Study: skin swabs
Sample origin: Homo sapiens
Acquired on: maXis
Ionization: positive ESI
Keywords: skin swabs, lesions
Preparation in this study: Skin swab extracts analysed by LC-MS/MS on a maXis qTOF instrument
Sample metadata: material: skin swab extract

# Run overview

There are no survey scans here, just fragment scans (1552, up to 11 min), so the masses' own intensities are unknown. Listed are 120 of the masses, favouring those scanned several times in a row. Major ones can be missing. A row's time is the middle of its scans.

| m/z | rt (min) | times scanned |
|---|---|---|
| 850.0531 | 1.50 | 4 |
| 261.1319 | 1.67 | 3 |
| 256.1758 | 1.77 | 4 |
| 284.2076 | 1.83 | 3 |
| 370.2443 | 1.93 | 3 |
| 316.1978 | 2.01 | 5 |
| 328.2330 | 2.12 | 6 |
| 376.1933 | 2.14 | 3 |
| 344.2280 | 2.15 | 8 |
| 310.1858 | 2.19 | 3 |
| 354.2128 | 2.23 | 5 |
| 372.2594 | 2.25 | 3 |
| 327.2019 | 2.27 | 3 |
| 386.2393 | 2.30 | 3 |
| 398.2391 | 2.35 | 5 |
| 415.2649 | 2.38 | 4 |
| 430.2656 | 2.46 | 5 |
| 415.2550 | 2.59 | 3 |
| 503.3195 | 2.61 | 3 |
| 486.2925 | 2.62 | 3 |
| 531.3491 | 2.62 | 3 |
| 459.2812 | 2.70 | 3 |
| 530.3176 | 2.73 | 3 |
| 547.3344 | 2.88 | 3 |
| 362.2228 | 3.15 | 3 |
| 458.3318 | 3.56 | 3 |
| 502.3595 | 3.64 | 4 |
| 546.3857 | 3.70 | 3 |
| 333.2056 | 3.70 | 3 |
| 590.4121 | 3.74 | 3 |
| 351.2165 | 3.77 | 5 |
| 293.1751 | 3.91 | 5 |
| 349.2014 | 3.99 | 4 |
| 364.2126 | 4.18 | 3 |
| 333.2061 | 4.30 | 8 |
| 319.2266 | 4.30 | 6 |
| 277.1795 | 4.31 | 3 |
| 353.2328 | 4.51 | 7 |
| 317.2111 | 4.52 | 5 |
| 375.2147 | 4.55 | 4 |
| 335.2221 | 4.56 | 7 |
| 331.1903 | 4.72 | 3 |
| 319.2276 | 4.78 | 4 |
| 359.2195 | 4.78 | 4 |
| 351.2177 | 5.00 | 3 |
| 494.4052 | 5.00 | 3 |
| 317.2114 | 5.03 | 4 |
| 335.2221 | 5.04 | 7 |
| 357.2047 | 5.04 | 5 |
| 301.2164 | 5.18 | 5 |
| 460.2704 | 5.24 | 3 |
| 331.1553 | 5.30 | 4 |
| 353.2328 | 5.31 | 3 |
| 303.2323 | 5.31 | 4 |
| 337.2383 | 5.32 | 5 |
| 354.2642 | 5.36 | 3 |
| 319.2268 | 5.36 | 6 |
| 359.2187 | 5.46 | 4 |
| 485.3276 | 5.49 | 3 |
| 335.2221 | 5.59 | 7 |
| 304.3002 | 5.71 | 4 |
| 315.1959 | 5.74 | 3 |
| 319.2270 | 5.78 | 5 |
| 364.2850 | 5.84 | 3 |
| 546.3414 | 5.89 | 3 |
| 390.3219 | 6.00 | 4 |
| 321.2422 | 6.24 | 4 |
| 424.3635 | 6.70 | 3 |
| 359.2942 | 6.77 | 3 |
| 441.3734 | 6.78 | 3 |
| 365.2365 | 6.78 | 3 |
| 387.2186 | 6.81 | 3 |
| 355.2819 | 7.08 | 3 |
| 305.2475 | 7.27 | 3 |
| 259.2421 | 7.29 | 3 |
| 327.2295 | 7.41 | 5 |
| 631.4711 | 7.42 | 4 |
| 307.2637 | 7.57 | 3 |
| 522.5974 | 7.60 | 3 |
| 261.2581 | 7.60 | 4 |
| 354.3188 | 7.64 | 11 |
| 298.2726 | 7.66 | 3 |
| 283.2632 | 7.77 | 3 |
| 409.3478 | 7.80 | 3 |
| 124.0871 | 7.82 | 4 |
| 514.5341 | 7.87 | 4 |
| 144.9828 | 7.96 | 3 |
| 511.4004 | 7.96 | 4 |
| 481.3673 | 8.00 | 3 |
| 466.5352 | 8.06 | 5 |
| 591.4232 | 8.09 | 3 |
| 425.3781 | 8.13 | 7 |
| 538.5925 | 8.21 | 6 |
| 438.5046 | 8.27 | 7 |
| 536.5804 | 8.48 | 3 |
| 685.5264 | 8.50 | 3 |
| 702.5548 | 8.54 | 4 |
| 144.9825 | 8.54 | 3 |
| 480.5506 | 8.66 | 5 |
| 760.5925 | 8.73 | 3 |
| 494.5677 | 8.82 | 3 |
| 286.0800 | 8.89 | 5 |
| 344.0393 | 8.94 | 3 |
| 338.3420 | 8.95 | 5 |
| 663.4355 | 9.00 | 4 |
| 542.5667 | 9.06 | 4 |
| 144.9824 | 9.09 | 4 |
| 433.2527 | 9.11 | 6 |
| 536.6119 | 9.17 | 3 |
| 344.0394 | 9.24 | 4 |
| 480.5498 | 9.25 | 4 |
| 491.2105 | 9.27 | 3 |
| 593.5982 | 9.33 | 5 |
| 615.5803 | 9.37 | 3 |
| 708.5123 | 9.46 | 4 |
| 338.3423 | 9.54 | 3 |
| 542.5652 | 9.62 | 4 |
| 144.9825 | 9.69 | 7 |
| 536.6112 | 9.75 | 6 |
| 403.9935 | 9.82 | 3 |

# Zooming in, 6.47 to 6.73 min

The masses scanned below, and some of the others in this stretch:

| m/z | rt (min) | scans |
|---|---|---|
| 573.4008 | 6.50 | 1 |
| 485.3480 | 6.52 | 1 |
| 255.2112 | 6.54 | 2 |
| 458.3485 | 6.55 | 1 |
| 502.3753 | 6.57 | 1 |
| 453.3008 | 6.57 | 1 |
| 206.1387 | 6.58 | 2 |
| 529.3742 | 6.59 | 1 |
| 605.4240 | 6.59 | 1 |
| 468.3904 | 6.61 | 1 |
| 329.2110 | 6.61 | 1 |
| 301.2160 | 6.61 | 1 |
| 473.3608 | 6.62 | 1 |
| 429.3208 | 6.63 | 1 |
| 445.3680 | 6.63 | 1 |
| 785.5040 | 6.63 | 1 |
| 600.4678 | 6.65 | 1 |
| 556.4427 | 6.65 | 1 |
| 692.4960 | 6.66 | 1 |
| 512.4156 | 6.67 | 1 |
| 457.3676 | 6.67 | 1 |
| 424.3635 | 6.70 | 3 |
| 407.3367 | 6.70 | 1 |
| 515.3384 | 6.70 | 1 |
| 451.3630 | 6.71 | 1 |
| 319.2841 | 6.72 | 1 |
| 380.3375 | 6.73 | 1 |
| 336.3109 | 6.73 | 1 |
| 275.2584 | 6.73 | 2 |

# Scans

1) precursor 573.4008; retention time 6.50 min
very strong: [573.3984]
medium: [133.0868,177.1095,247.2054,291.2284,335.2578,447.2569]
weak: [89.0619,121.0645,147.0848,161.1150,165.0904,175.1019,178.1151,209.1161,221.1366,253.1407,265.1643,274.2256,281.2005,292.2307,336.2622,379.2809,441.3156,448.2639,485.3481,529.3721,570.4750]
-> Likely formula C31H56O9 ([M+H]+, ion C31H57O9+). (p = 0.77).
Candidates for C31H56O9 [M+H]+, with the chance of each:
CCCCCCC(C)(C)c1ccc(OCCOCCOCCOCCOCCOCCOCCOCCO)cc1 17%
CCCCCCCCCc1ccc(OCCOCCOCCOCCOCCOCCOCCOCCO)cc1 15%
not listed 68%
Assigned peaks:
573.3984: precursor
529.3721: C29H53O8+
485.3481: C27H49O7+
447.2569: C22H39O9+
441.3156: C25H45O6+
379.2809: C23H39O4+
335.2578: C21H35O3+
291.2284: C19H31O2+
265.1643: C12H25O6+
253.1407: C14H21O4+
247.2054: C17H27O+
209.1161: C12H17O3+
165.0904: C10H13O2+
121.0645: C8H9O+

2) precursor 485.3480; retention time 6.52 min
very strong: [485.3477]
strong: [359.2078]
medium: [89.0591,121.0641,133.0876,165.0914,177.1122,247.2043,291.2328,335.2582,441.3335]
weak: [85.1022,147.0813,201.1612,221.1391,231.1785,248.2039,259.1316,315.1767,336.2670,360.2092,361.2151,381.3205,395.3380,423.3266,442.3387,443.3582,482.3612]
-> Likely formula C27H48O7 ([M+H]+, ion C27H49O7+). (p = 0.90).
Candidates for C27H48O7 [M+H]+, with the chance of each:
CCCCCCC(C)(C)c1ccc(OCCOCCOCCOCCOCCOCCO)cc1 26%
CCCCCCCCCc1ccc(OCCOCCOCCOCCOCCOCCO)cc1 5%
not listed 69%
Assigned peaks:
485.3477: precursor
359.2078: C18H31O7+
335.2582: C21H35O3+
315.1767: C16H27O6+
291.2328: C19H31O2+
259.1316: C16H19O3+
247.2043: C17H27O+
201.1612: C15H21+
165.0914: C10H13O2+
147.0813: C10H11O+
121.0641: C8H9O+
85.1022: C6H13+

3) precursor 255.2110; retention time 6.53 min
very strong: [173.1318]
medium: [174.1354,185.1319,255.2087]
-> Ion formula C19H27+; adduct and structure open. (p = 1.00).
Assigned peaks:
255.2087: precursor
185.1319: C14H17+
173.1318: C13H17+

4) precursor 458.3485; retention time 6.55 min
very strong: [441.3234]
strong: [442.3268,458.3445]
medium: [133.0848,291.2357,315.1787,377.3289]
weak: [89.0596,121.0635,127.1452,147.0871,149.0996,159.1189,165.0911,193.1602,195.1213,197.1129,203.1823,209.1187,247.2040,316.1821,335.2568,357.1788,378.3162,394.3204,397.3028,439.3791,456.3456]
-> Ion formula C25H48NO6+; adduct and structure open. A better scan would help confirm this. (p = 0.96).
Assigned peaks:
458.3445: precursor
441.3234: C25H45O6+
394.3204: C20H44NO6+
315.1787: C16H27O6+
247.2040: C17H27O+
209.1187: C12H17O3+
195.1213: C8H19O5+
193.1602: C13H21O+
165.0911: C10H13O2+
121.0635: C8H9O+

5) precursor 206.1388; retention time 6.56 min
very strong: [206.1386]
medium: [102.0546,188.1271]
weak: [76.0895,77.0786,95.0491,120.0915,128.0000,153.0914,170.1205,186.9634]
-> Likely Dexpanthenol, CC(C)(CO)C(O)C(=O)NCCCO (C9H19NO4, [M+H]+). (p = 0.89).
Candidates for C9H19NO4 [M+H]+, with the chance of each:
Dexpanthenol, CC(C)(CO)C(O)C(=O)NCCCO 89%
not listed 11%
Assigned peaks:
206.1386: precursor
188.1271: C9H18NO3+
153.0914: C9H13O2+
102.0546: C4H8NO2+ (piece *C(=O)NCCCO)
95.0491: C6H7O+

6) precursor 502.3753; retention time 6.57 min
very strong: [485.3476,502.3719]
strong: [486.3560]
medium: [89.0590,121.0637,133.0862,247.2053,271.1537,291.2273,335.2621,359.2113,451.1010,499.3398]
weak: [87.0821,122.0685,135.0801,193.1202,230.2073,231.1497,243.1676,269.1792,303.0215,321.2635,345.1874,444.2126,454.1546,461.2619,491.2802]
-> Comes out with scan 2, and together they fit one molecule, C27H48O7, as [M+H]+ there and [M+NH4]+ here. The ion is then C27H52NO7+.
Candidates for C27H48O7 [M+NH4]+, with the chance of each:
CCCCCCC(C)(C)c1ccc(OCCOCCOCCOCCOCCOCCO)cc1 36%
not listed 64%
Assigned peaks:
502.3719: precursor
485.3476: C27H49O7+
345.1874: C17H29O7+
321.2635: C17H37O5+
271.1537: C14H23O5+
247.2053: C17H27O+
193.1202: C12H17O2+
135.0801: C9H11O+
121.0637: C8H9O+
87.0821: C5H11O+

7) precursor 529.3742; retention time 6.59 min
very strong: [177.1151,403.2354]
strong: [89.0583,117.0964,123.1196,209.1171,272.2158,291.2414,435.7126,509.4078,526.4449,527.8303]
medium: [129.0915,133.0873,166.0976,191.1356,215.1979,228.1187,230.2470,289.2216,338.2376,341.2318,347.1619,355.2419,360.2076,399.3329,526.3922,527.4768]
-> Tentative composition C29H53O8+. This ion alone may not settle the call.

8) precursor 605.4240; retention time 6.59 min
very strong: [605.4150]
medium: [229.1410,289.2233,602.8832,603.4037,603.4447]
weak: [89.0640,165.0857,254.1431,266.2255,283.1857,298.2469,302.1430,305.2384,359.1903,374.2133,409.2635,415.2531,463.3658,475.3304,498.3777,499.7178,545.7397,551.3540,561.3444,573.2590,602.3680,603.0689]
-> Tentative composition C30H62NaO10+. This ion alone may not settle the call.

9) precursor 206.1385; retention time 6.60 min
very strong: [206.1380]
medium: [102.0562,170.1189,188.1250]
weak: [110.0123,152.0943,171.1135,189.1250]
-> Tentative composition C9H20NO4+. A better scan would help confirm this.

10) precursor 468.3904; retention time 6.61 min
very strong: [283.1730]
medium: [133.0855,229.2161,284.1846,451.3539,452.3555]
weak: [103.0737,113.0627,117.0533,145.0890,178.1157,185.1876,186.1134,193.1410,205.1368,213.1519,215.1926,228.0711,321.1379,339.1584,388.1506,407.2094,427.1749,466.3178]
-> Likely formula C24H50O7 ([M+NH4]+, ion C24H54NO7+). (p = 0.74).
Candidates for C24H50O7 [M+NH4]+, with the chance of each:
Hexaethylene glycol monododecyl ether, CCCCCCCCCCCCOCCOCCOCCOCCOCCOCCO 45%
not listed 55%
Assigned peaks:
452.3555: C23H50NO7+
283.1730: C12H27O7+
229.2161: C14H29O2+
193.1410: C9H21O4+
186.1134: C9H16NO3+
185.1876: C12H25O+
117.0533: C5H9O3+
103.0737: C5H11O2+

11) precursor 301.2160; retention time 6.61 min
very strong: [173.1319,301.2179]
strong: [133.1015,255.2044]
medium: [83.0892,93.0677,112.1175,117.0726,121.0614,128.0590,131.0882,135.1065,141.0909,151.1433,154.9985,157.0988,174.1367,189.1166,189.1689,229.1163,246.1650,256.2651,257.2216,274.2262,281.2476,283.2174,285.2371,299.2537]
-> Tentative composition C20H29O2+. Much of the strong signal is not assigned to this ion.

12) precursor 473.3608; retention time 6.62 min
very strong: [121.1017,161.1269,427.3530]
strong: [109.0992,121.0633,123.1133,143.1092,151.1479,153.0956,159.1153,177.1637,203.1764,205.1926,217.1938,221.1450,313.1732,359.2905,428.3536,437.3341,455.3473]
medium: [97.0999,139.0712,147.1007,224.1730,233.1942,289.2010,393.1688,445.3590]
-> Tentative composition C30H49O4+.

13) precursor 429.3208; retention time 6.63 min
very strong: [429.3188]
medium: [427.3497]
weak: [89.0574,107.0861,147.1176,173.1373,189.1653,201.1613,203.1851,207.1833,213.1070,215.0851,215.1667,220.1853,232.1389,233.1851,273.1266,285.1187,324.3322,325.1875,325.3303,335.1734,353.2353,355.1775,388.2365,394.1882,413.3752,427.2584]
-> Tentative composition C22H46NaO6+. This ion alone may not settle the call.

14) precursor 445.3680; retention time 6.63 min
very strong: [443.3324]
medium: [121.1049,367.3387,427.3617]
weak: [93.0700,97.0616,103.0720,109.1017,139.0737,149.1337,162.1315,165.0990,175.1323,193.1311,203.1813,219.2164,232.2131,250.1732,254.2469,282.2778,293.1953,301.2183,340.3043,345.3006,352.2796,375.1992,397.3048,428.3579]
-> Tentative composition C29H49O3+. Much of the strong signal is not assigned to this ion.

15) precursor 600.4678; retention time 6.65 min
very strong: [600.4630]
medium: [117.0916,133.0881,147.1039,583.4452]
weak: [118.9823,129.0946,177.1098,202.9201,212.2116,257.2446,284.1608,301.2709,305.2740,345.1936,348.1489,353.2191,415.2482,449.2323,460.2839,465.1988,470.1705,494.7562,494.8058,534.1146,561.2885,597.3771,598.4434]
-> Ion formula C30H66NO10+; adduct and structure open.

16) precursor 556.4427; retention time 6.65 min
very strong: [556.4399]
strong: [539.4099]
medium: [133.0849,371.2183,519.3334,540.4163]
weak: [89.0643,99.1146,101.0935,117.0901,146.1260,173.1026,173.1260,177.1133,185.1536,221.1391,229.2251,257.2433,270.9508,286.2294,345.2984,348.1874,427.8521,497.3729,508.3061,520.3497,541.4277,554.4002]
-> Tentative composition C28H62NO9+. (p = 0.90).
Assigned peaks:
556.4399: precursor
540.4163: C27H58NO9+
539.4099: C28H59O9+
497.3729: C25H53O9+
221.1391: C10H21O5+
185.1536: C11H21O2+
177.1133: C8H17O4+
133.0849: C6H13O3+
117.0901: C6H13O2+

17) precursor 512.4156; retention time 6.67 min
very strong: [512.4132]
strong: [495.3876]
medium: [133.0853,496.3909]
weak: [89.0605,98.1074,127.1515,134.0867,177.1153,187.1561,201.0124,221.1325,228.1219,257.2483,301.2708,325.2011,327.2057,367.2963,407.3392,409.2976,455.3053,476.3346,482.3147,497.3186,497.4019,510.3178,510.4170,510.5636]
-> [M+NH4]+ of C26H54O8; a weak lead is Dodecylheptaglycol, CCCCCCCCCCCCOCCOCCOCCOCCOCCOCCOCCO or something close to it. (p = 0.64). Class: Organooxygen compounds.
Assigned peaks:
512.4132: precursor
495.3876: C26H55O8+
257.2483: C16H33O2+
228.1219: C11H18NO4+
133.0853: C6H13O3+
89.0605: C4H9O2+

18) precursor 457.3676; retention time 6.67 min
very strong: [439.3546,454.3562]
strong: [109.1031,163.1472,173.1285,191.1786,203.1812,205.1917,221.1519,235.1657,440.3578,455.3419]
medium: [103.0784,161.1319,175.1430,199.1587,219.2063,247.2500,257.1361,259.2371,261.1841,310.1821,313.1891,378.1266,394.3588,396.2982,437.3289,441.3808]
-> Ion formula C30H49O3+; adduct and structure open. Much of the strong signal is not assigned to this ion.

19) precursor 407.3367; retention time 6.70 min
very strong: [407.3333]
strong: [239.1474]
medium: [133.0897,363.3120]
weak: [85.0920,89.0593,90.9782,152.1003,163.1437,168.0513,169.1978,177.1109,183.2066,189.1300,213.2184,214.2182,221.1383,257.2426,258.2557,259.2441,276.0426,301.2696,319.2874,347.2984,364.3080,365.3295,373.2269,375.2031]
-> Likely Laureth-5, CCCCCCCCCCCCOCCOCCOCCOCCOCCO or a close isomer (C22H46O6, [M+H]+). (p = 0.74).
Candidates for C22H46O6 [M+H]+, with the chance of each:
Laureth-5, CCCCCCCCCCCCOCCOCCOCCOCCOCCO 43%
not listed 57%
Assigned peaks:
407.3333: precursor
363.3120: C20H43O5+
319.2874: C18H39O4+
259.2441: C19H31+
239.1474: C10H23O6+

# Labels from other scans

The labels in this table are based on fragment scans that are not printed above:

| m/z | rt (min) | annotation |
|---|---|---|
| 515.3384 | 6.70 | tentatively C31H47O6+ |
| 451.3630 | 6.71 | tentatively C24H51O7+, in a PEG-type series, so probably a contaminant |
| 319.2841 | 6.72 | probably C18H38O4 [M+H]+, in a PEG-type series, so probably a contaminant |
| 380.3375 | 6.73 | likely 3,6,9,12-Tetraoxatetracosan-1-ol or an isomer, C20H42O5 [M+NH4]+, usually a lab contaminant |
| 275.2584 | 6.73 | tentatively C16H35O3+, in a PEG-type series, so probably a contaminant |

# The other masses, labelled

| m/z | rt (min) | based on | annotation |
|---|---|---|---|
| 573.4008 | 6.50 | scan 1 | probably C31H56O9 [M+H]+ |
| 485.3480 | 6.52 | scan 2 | probably C27H48O7 [M+H]+ |
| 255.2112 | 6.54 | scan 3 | C19H27+ |
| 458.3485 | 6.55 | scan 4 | probably C25H48NO6+ |
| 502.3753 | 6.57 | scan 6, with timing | probably [M+NH4]+ of the molecule that gives 485.3480 (C27H48O7) |
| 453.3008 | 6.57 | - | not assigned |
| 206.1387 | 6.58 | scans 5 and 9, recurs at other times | likely Dexpanthenol, C9H19NO4 [M+H]+ (perhaps background, or a peak's tail) |
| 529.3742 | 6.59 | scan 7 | tentatively C29H53O8+ |
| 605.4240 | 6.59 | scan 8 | tentatively C30H62NaO10+ |
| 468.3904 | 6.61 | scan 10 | probably C24H50O7 [M+NH4]+, in a PEG-type series, so probably a contaminant |
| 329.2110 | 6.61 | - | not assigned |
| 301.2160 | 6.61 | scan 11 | tentatively C20H29O2+ (the spectrum may be mixed) |
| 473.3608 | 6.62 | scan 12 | tentatively C30H49O4+ |
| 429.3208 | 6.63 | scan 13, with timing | probably [M+Na]+ of the molecule that gives 407.3367 (likely Laureth-5 or an isomer), usually a lab contaminant |
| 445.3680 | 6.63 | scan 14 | tentatively C29H49O3+ (the spectrum may be mixed) |
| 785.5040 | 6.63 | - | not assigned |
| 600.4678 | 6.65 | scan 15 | probably C30H66NO10+, in a PEG-type series, so probably a contaminant |
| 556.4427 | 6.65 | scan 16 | tentatively C28H62NO9+, in a PEG-type series, so probably a contaminant |
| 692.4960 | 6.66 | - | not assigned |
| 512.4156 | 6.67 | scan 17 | tentatively Dodecylheptaglycol or an isomer, C26H54O8 [M+NH4]+, usually a lab contaminant |
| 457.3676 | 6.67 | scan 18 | probably C30H49O3+ (the spectrum may be mixed) |
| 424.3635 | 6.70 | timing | probably [M+NH4]+ of the molecule that gives 407.3367 (likely Laureth-5 or an isomer), usually a lab contaminant |
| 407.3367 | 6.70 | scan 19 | likely Laureth-5 or an isomer, C22H46O6 [M+H]+, usually a lab contaminant |
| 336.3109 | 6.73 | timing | probably [M+NH4]+ of the molecule that gives 319.2841 (C18H38O4), in a PEG-type series, so probably a contaminant |

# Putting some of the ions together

- At 6.52 min, 2 masses probably come from one molecule, C27H48O7: 485.3480 [M+H]+ and 502.3753 [M+NH4]+.
- At 6.70 min, 3 masses probably come from one molecule, likely Laureth-5 or an isomer (C22H46O6), usually a lab contaminant: 407.3367 [M+H]+, 429.3208 [M+Na]+ and 424.3635 [M+NH4]+.
- At 6.72 min, 2 masses probably come from one molecule, C18H38O4, in a PEG-type series, so probably a contaminant: 319.2841 [M+H]+ and 336.3109 [M+NH4]+.